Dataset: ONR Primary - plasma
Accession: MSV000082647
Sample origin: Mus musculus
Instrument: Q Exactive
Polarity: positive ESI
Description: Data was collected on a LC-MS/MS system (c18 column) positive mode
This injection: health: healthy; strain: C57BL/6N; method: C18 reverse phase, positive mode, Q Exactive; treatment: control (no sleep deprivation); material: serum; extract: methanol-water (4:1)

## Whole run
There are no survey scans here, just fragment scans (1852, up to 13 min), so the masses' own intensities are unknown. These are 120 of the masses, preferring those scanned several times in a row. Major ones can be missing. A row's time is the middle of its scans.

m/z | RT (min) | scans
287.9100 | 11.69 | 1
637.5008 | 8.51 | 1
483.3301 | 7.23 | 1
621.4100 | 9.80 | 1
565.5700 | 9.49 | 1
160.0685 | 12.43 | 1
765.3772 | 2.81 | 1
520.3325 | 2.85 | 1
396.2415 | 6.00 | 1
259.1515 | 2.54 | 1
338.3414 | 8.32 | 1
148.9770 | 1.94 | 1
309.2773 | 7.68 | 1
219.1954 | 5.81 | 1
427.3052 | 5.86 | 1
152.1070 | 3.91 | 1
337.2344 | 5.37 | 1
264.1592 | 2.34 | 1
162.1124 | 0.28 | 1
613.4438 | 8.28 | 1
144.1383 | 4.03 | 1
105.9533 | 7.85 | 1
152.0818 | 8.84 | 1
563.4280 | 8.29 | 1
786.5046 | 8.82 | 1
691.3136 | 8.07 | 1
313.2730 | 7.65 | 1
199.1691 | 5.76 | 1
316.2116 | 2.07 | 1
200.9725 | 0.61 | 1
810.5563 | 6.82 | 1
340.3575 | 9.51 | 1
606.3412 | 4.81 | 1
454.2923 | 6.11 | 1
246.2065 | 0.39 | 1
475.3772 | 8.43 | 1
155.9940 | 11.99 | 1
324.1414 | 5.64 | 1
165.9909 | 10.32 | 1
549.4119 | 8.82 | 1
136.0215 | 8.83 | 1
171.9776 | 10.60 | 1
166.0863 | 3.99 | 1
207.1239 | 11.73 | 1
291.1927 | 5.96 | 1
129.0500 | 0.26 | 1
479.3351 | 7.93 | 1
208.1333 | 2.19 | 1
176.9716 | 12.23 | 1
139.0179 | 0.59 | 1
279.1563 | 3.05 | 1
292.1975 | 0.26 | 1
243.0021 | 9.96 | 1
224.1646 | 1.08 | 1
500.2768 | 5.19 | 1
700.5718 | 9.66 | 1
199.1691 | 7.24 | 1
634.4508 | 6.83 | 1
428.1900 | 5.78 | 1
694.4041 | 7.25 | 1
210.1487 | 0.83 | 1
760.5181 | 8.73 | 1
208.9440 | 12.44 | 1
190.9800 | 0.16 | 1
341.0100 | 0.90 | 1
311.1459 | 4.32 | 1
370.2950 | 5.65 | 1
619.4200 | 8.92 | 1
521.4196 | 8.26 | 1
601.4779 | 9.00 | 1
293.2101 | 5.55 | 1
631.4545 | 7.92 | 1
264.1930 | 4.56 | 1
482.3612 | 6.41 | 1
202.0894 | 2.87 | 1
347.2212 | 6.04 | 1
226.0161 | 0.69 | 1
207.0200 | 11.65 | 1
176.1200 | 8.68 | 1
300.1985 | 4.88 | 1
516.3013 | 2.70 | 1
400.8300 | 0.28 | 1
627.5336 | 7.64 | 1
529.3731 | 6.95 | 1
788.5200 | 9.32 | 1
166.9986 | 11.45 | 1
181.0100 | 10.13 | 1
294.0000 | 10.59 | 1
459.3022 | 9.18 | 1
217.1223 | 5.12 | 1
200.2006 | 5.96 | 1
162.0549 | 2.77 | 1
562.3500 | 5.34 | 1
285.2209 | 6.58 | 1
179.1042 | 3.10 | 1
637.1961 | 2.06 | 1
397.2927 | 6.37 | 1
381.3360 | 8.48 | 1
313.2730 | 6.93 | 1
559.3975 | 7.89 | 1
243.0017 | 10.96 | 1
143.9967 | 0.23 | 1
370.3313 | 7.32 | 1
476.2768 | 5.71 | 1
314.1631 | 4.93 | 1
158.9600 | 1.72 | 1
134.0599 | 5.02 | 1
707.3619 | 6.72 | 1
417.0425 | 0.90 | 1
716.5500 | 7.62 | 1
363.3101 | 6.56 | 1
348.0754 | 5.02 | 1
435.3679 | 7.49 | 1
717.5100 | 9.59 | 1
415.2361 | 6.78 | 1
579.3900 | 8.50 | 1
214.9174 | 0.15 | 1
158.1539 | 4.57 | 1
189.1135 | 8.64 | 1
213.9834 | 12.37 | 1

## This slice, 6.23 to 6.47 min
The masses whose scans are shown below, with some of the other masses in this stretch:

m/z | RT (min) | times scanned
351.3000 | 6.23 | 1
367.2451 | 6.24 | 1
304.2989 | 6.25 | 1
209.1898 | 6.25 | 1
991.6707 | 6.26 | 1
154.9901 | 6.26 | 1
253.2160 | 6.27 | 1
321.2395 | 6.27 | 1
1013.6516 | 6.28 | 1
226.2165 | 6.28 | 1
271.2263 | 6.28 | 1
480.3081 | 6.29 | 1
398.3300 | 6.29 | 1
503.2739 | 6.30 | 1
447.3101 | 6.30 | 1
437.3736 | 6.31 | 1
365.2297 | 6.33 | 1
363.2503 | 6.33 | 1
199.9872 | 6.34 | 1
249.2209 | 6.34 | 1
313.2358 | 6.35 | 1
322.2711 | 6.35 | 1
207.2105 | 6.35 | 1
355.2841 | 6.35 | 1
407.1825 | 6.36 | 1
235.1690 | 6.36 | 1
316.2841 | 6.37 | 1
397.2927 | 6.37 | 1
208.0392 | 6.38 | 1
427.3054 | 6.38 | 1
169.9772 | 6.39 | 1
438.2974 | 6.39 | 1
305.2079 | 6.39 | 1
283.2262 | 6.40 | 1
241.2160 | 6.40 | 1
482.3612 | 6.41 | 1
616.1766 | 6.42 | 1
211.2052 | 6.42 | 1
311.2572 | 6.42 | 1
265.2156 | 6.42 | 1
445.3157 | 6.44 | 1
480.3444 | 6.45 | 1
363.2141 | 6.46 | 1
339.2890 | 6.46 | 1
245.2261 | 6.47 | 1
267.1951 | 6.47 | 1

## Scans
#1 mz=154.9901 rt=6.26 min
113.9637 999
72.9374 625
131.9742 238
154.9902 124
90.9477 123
Likely inorganic or metal-containing ion. Estimated probability 0.80.

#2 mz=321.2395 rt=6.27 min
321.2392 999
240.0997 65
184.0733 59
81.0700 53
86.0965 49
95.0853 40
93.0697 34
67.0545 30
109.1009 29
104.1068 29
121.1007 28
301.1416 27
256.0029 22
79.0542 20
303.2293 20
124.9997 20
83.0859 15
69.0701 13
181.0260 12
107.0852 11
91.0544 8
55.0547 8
Neutral losses: H2O to 303.2293. Low-mass fragments fit 121.1007 C9H13+, 109.1009 C8H13+, 107.0852 C8H11+, 104.1068 C5H14NO+, 95.0853 C7H11+, 93.0697 C7H9+, 91.0544 C7H7+, 86.0965 C5H12N+, 83.0859 C6H11+, 81.0700 C6H9+, 79.0542 C6H7+, 69.0701 C5H9+, 67.0545 C5H7+, 55.0547 C4H7+. Possible markers: 104.1068 (choline). No confident formula. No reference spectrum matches.

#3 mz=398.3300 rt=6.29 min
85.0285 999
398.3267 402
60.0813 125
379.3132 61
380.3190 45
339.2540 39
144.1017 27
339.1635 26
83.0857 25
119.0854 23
Low-mass fragments fit 85.0285 C4H5O2+, 60.0813 C3H10N+. Possible markers: 85.0285 (the acylcarnitine marker). No confident formula. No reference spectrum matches.

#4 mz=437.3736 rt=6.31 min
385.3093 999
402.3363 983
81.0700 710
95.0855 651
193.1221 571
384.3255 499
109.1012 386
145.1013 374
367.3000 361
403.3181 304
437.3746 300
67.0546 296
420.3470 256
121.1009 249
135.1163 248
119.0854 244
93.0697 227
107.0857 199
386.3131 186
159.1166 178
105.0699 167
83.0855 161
Ion formula probably C26H49N2O3+. A better scan would help confirm this. Estimated probability 0.78.
Peak assignments: m/z 437.3746 precursor | m/z 420.3470 C26H46NO3+ loss of NH3 | m/z 402.3363 C26H44NO2+ loss of H2O + NH3 | m/z 384.3255 C26H42NO+ loss of 2 H2O + NH3 | m/z 193.1221 C12H17O2+ | m/z 159.1166 C12H15+ | m/z 145.1013 C11H13+ | m/z 135.1163 C10H15+ | m/z 121.1009 C9H13+ | m/z 119.0854 C9H11+ | m/z 109.1012 C8H13+ | m/z 107.0857 C8H11+ | m/z 105.0699 C8H9+ | m/z 95.0855 C7H11+ | m/z 93.0697 C7H9+ | m/z 83.0855 C6H11+ | m/z 81.0700 C6H9+ | m/z 67.0546 C5H7+

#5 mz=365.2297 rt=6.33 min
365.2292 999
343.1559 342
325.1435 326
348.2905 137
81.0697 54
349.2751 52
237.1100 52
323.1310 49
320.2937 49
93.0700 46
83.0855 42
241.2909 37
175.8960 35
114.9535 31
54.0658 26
Ion formula probably C19H34NaO5+. Another ion of the same compound would help confirm this.

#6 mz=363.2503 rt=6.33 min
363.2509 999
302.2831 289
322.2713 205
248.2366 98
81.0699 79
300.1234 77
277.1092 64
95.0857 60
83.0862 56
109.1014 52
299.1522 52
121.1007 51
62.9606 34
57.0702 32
Low-mass fragments fit 121.1007 C9H13+, 109.1014 C8H13+, 95.0857 C7H11+, 81.0699 C6H9+, 57.0702 C4H9+. No confident formula. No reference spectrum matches.

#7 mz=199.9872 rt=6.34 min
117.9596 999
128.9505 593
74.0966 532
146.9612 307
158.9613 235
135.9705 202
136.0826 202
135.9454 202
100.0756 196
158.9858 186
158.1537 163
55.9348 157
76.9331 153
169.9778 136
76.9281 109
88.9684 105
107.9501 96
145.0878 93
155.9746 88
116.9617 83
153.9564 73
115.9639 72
Likely inorganic or metal-containing ion. Estimated probability 0.80.

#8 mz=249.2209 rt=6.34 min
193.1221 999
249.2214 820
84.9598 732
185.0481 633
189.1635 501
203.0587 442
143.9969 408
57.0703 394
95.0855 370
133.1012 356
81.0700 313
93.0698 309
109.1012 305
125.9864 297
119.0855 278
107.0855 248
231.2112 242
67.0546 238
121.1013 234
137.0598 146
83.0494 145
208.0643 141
Composition C17H29O+; not identified further. Estimated probability 0.95.
Peak assignments: m/z 249.2214 precursor | m/z 231.2112 C17H27+ loss of H2O | m/z 189.1635 C14H21+ loss of C3H8O | m/z 133.1012 C10H13+ | m/z 121.1013 C9H13+ | m/z 119.0855 C9H11+ | m/z 109.1012 C8H13+ | m/z 107.0855 C8H11+ | m/z 95.0855 C7H11+ | m/z 93.0698 C7H9+ | m/z 83.0494 C5H7O+ | m/z 81.0700 C6H9+ | m/z 67.0546 C5H7+ | m/z 57.0703 C4H9+

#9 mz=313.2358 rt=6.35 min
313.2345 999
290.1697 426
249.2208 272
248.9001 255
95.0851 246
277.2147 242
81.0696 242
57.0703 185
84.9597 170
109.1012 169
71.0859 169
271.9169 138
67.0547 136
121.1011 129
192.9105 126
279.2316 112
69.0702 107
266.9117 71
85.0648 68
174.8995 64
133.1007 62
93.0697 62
Neutral losses: 2 H2O to 277.2147, CH2O2 + H2O to 249.2208. Low-mass fragments fit 121.1011 C9H13+, 109.1012 C8H13+, 95.0851 C7H11+, 93.0697 C7H9+, 85.0648 C5H9O+, 81.0696 C6H9+, 71.0859 C5H11+, 69.0702 C5H9+, 67.0547 C5H7+, 57.0703 C4H9+. No confident formula. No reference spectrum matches.

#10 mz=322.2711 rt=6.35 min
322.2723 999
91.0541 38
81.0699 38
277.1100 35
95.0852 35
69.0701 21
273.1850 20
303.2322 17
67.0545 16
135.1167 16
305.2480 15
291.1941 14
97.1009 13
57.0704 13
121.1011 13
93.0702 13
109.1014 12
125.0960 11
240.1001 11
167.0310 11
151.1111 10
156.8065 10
C18H37NNaO2+; most likely C18H37NO2 as [M+Na]+. No structure assigned. Another ion of the same compound would help confirm this. Estimated probability 0.88.
Peak assignments: m/z 322.2723 precursor | m/z 151.1111 C10H15O+ | m/z 135.1167 C10H15+ | m/z 125.0960 C8H13O+ | m/z 121.1011 C9H13+ | m/z 109.1014 C8H13+ | m/z 97.1009 C7H13+ | m/z 95.0852 C7H11+ | m/z 93.0702 C7H9+ | m/z 91.0541 C7H7+ | m/z 81.0699 C6H9+ | m/z 69.0701 C5H9+ | m/z 67.0545 C5H7+ | m/z 57.0704 C4H9+

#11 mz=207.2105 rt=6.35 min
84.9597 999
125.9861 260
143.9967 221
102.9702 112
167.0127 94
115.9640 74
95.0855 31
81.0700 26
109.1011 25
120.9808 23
Composition C15H27+; not identified further. Another ion of the same compound would help confirm this. Much of the strong signal is not assigned to this ion.

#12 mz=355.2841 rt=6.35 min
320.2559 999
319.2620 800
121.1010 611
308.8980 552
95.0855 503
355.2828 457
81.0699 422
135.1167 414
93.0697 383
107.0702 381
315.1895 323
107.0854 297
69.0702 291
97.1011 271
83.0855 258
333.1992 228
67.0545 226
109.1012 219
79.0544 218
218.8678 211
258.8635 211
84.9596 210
Ion formula probably C21H39O4+. Another ion of the same compound would help confirm this. Estimated probability 0.71.
Peak assignments: m/z 355.2828 precursor | m/z 319.2620 C21H35O2+ loss of 2 H2O | m/z 135.1167 C10H15+ | m/z 121.1010 C9H13+ | m/z 109.1012 C8H13+ | m/z 107.0854 C8H11+ | m/z 107.0702 C4H11O3+ | m/z 97.1011 C7H13+ | m/z 95.0855 C7H11+ | m/z 93.0697 C7H9+ | m/z 83.0855 C6H11+ | m/z 81.0699 C6H9+ | m/z 79.0544 C6H7+ | m/z 69.0702 C5H9+ | m/z 67.0545 C5H7+

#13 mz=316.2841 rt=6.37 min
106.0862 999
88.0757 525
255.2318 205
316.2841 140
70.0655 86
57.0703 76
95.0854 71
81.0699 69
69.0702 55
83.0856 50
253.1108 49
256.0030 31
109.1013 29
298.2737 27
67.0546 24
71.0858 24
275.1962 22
Likely N,N-bis(2-hydroxyethyl)tetradecanamide, CCCCCCCCCCCCCC(=O)N(CCO)CCO or a close isomer (C18H37NO3, [M+H]+). Estimated probability 0.72. Likely class: Fatty Acyls.
Peak assignments: m/z 316.2841 precursor | m/z 255.2318 C16H31O2+ loss of C2H7NO | m/z 106.0862 C4H12NO2+ | m/z 95.0854 C7H11+ | m/z 88.0757 C4H10NO+ | m/z 83.0856 C6H11+ | m/z 81.0699 C6H9+ | m/z 70.0655 C4H8N+ | m/z 69.0702 C5H9+ | m/z 57.0703 C4H9+

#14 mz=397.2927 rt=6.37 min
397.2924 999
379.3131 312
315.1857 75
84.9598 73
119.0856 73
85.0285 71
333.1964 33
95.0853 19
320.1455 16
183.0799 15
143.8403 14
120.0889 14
Low-mass fragments fit 119.0856 C9H11+, 95.0853 C7H11+, 85.0285 C4H5O2+. No confident formula. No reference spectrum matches.

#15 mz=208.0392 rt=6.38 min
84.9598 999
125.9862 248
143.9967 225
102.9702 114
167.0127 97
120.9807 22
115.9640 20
Likely calcium adduct ion: CaC7H10N3O2+. Estimated probability 0.80.

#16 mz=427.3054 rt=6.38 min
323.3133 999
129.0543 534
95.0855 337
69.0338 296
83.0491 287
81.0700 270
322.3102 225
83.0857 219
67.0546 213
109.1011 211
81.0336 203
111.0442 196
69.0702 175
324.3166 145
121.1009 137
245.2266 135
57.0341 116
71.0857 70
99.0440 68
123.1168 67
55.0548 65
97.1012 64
Composition C24H43O6+; not identified further. Estimated probability 0.96. Likely class: Fatty Acyls.
Peak assignments: m/z 245.2266 C18H29+ | m/z 129.0543 C6H9O3+ | m/z 123.1168 C9H15+ | m/z 121.1009 C9H13+ | m/z 111.0442 C6H7O2+ | m/z 109.1011 C8H13+ | m/z 99.0440 C5H7O2+ | m/z 97.1012 C7H13+ | m/z 95.0855 C7H11+ | m/z 83.0857 C6H11+ | m/z 83.0491 C5H7O+ | m/z 81.0700 C6H9+ | m/z 81.0336 C5H5O+ | m/z 71.0857 C5H11+ | m/z 69.0702 C5H9+ | m/z 69.0338 C4H5O+ | m/z 67.0546 C5H7+ | m/z 57.0341 C3H5O+ | m/z 55.0548 C4H7+
Possible structures (probability): CCCCCC=CCC=CCCCCCCCC(=O)OC(CO)C1OCC(O)C1O as [M+H]+ 0.09 | CCCCCCC(O)CC=CCCCCCCCC(=O)OC(CO)C1OCC(O)C1O as [M+H-H2O]+ 0.04 | something else 0.87

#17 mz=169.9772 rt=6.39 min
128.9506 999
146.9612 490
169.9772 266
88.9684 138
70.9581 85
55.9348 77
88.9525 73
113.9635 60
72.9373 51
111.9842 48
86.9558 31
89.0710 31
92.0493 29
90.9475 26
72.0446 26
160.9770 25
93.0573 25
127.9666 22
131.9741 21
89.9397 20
Likely inorganic or metal-containing ion. Estimated probability 0.80.

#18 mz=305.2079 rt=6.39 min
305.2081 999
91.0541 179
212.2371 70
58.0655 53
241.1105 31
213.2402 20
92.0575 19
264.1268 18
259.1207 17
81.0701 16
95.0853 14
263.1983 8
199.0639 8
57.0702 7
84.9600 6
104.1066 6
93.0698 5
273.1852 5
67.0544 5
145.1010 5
Composition C17H30NaO3+; not identified further. Another ion of the same compound would help confirm this.

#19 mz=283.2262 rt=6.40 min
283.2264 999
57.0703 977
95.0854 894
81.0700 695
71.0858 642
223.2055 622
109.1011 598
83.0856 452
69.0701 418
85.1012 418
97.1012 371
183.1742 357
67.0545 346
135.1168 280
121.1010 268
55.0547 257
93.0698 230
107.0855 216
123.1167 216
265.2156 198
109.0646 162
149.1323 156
Composition C17H31O3+; not identified further. Estimated probability 0.99.
Peak assignments: m/z 283.2264 precursor | m/z 265.2156 C17H29O2+ loss of H2O | m/z 223.2055 C15H27O+ loss of C2H4O2 | m/z 183.1742 C12H23O+ | m/z 149.1323 C11H17+ | m/z 135.1168 C10H15+ | m/z 123.1167 C9H15+ | m/z 121.1010 C9H13+ | m/z 109.1011 C8H13+ | m/z 109.0646 C7H9O+ | m/z 107.0855 C8H11+ | m/z 97.1012 C7H13+ | m/z 95.0854 C7H11+ | m/z 93.0698 C7H9+ | m/z 85.1012 C6H13+ | m/z 83.0856 C6H11+ | m/z 81.0700 C6H9+ | m/z 71.0858 C5H11+ | m/z 69.0701 C5H9+ | m/z 67.0545 C5H7+ | m/z 57.0703 C4H9+ | m/z 55.0547 C4H7+

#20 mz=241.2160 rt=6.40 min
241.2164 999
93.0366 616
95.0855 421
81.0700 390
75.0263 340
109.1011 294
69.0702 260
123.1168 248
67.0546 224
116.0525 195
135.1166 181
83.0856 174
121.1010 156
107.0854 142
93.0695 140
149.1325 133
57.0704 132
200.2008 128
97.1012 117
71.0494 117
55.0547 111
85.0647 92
Composition C15H29O2+; not identified further. Estimated probability 0.99.
Peak assignments: m/z 241.2164 precursor | m/z 123.1168 C9H15+ | m/z 121.1010 C9H13+ | m/z 109.1011 C8H13+ | m/z 107.0854 C8H11+ | m/z 97.1012 C7H13+ | m/z 95.0855 C7H11+ | m/z 93.0695 C7H9+ | m/z 85.0647 C5H9O+ | m/z 83.0856 C6H11+ | m/z 81.0700 C6H9+ | m/z 71.0494 C4H7O+ | m/z 69.0702 C5H9+ | m/z 67.0546 C5H7+ | m/z 57.0704 C4H9+ | m/z 55.0547 C4H7+

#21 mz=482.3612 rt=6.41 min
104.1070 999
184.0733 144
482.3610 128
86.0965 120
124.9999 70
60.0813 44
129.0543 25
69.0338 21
[M+H]+ of LPC O-16:0, C24H52NO6P; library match, given at the level the spectrum supports. The spectrum gives chain length, not branching or attachment site.
Peak assignments: m/z 482.3610 precursor | m/z 184.0733 C5H15NO4P+ | m/z 124.9999 C2H6O4P+ | m/z 104.1070 C5H14NO+ | m/z 86.0965 C5H12N+ | m/z 60.0813 C3H10N+

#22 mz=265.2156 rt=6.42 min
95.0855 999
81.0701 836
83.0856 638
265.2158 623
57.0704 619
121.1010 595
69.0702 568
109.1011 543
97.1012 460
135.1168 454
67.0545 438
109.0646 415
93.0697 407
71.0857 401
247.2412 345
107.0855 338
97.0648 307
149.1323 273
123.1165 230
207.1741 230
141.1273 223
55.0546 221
Composition C17H29O2+; not identified further. Estimated probability 1.00. Likely class: Fatty Acyls.
Peak assignments: m/z 265.2158 precursor | m/z 207.1741 C14H23O+ loss of C3H6O | m/z 149.1323 C11H17+ | m/z 141.1273 C9H17O+ | m/z 135.1168 C10H15+ | m/z 123.1165 C9H15+ | m/z 121.1010 C9H13+ | m/z 109.1011 C8H13+ | m/z 109.0646 C7H9O+ | m/z 107.0855 C8H11+ | m/z 97.1012 C7H13+ | m/z 97.0648 C6H9O+ | m/z 95.0855 C7H11+ | m/z 93.0697 C7H9+ | m/z 83.0856 C6H11+ | m/z 81.0701 C6H9+ | m/z 71.0857 C5H11+ | m/z 69.0702 C5H9+ | m/z 67.0545 C5H7+ | m/z 57.0704 C4H9+ | m/z 55.0546 C4H7+

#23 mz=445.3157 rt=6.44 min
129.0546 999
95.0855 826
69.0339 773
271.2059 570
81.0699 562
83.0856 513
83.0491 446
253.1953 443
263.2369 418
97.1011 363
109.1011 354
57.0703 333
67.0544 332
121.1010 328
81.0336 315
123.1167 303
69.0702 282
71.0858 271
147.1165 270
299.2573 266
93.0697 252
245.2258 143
Composition C24H45O7+; not identified further. Estimated probability 0.91.
Peak assignments: m/z 299.2573 C18H35O3+ | m/z 263.2369 C18H31O+ | m/z 147.1165 C11H15+ | m/z 129.0546 C6H9O3+ | m/z 123.1167 C9H15+ | m/z 121.1010 C9H13+ | m/z 109.1011 C8H13+ | m/z 97.1011 C7H13+ | m/z 95.0855 C7H11+ | m/z 93.0697 C7H9+ | m/z 83.0856 C6H11+ | m/z 83.0491 C5H7O+ | m/z 81.0699 C6H9+ | m/z 81.0336 C5H5O+ | m/z 71.0858 C5H11+ | m/z 69.0702 C5H9+ | m/z 69.0339 C4H5O+ | m/z 67.0544 C5H7+ | m/z 57.0703 C4H9+

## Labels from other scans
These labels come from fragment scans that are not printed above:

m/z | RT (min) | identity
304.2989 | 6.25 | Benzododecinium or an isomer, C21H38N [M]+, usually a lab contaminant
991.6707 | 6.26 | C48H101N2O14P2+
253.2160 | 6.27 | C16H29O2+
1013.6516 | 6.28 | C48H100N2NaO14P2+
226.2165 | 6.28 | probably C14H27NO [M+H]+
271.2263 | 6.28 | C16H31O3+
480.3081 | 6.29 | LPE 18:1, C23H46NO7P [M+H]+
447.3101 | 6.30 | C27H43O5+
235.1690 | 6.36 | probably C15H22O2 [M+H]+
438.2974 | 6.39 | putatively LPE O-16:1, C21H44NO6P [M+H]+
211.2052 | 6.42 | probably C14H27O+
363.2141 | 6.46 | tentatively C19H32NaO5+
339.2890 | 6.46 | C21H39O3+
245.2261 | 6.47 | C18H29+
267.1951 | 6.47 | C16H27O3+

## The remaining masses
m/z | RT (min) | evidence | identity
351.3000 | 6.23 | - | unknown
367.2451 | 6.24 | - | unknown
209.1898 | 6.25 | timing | probably [M+H-NH3]+ of the molecule that gives 226.2165 (C14H27NO)
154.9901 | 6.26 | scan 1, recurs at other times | probably an inorganic or metal-containing ion (perhaps background, or a peak's tail)
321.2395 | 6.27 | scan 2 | unknown
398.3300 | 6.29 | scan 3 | unknown
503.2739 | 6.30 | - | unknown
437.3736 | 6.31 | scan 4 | tentatively C26H49N2O3+
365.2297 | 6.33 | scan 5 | tentatively C19H34NaO5+
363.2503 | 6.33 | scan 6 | unknown
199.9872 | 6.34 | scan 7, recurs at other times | probably an inorganic or metal-containing ion (perhaps background, or a peak's tail)
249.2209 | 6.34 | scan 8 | C17H29O+
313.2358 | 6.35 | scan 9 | unknown
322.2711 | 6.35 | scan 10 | probably C18H37NO2 [M+Na]+
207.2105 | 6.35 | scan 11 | probably C15H27+ (the spectrum may be mixed)
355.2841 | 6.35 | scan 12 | tentatively C21H39O4+
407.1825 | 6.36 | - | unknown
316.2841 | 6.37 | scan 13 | likely N,N-bis(2-hydroxyethyl)tetradecanamide or an isomer, C18H37NO3 [M+H]+, usually a lab contaminant
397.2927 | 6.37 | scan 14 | unknown
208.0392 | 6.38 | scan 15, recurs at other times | probably a calcium adduct ion (perhaps background, or a peak's tail)
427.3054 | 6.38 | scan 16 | C24H43O6+
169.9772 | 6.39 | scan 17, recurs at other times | probably an inorganic or metal-containing ion (perhaps background, or a peak's tail)
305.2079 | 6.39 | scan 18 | probably C17H30NaO3+
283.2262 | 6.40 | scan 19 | C17H31O3+
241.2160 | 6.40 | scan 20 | C15H29O2+
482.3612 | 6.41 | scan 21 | putatively LPC O-16:0, C24H52NO6P [M+H]+
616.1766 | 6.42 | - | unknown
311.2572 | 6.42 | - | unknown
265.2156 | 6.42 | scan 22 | C17H29O2+
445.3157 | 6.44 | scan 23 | C24H45O7+
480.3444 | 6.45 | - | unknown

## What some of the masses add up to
- At 6.28 min, 2 masses probably come from one molecule, C14H27NO: 226.2165 [M+H]+ and 209.1898 [M+H-NH3]+.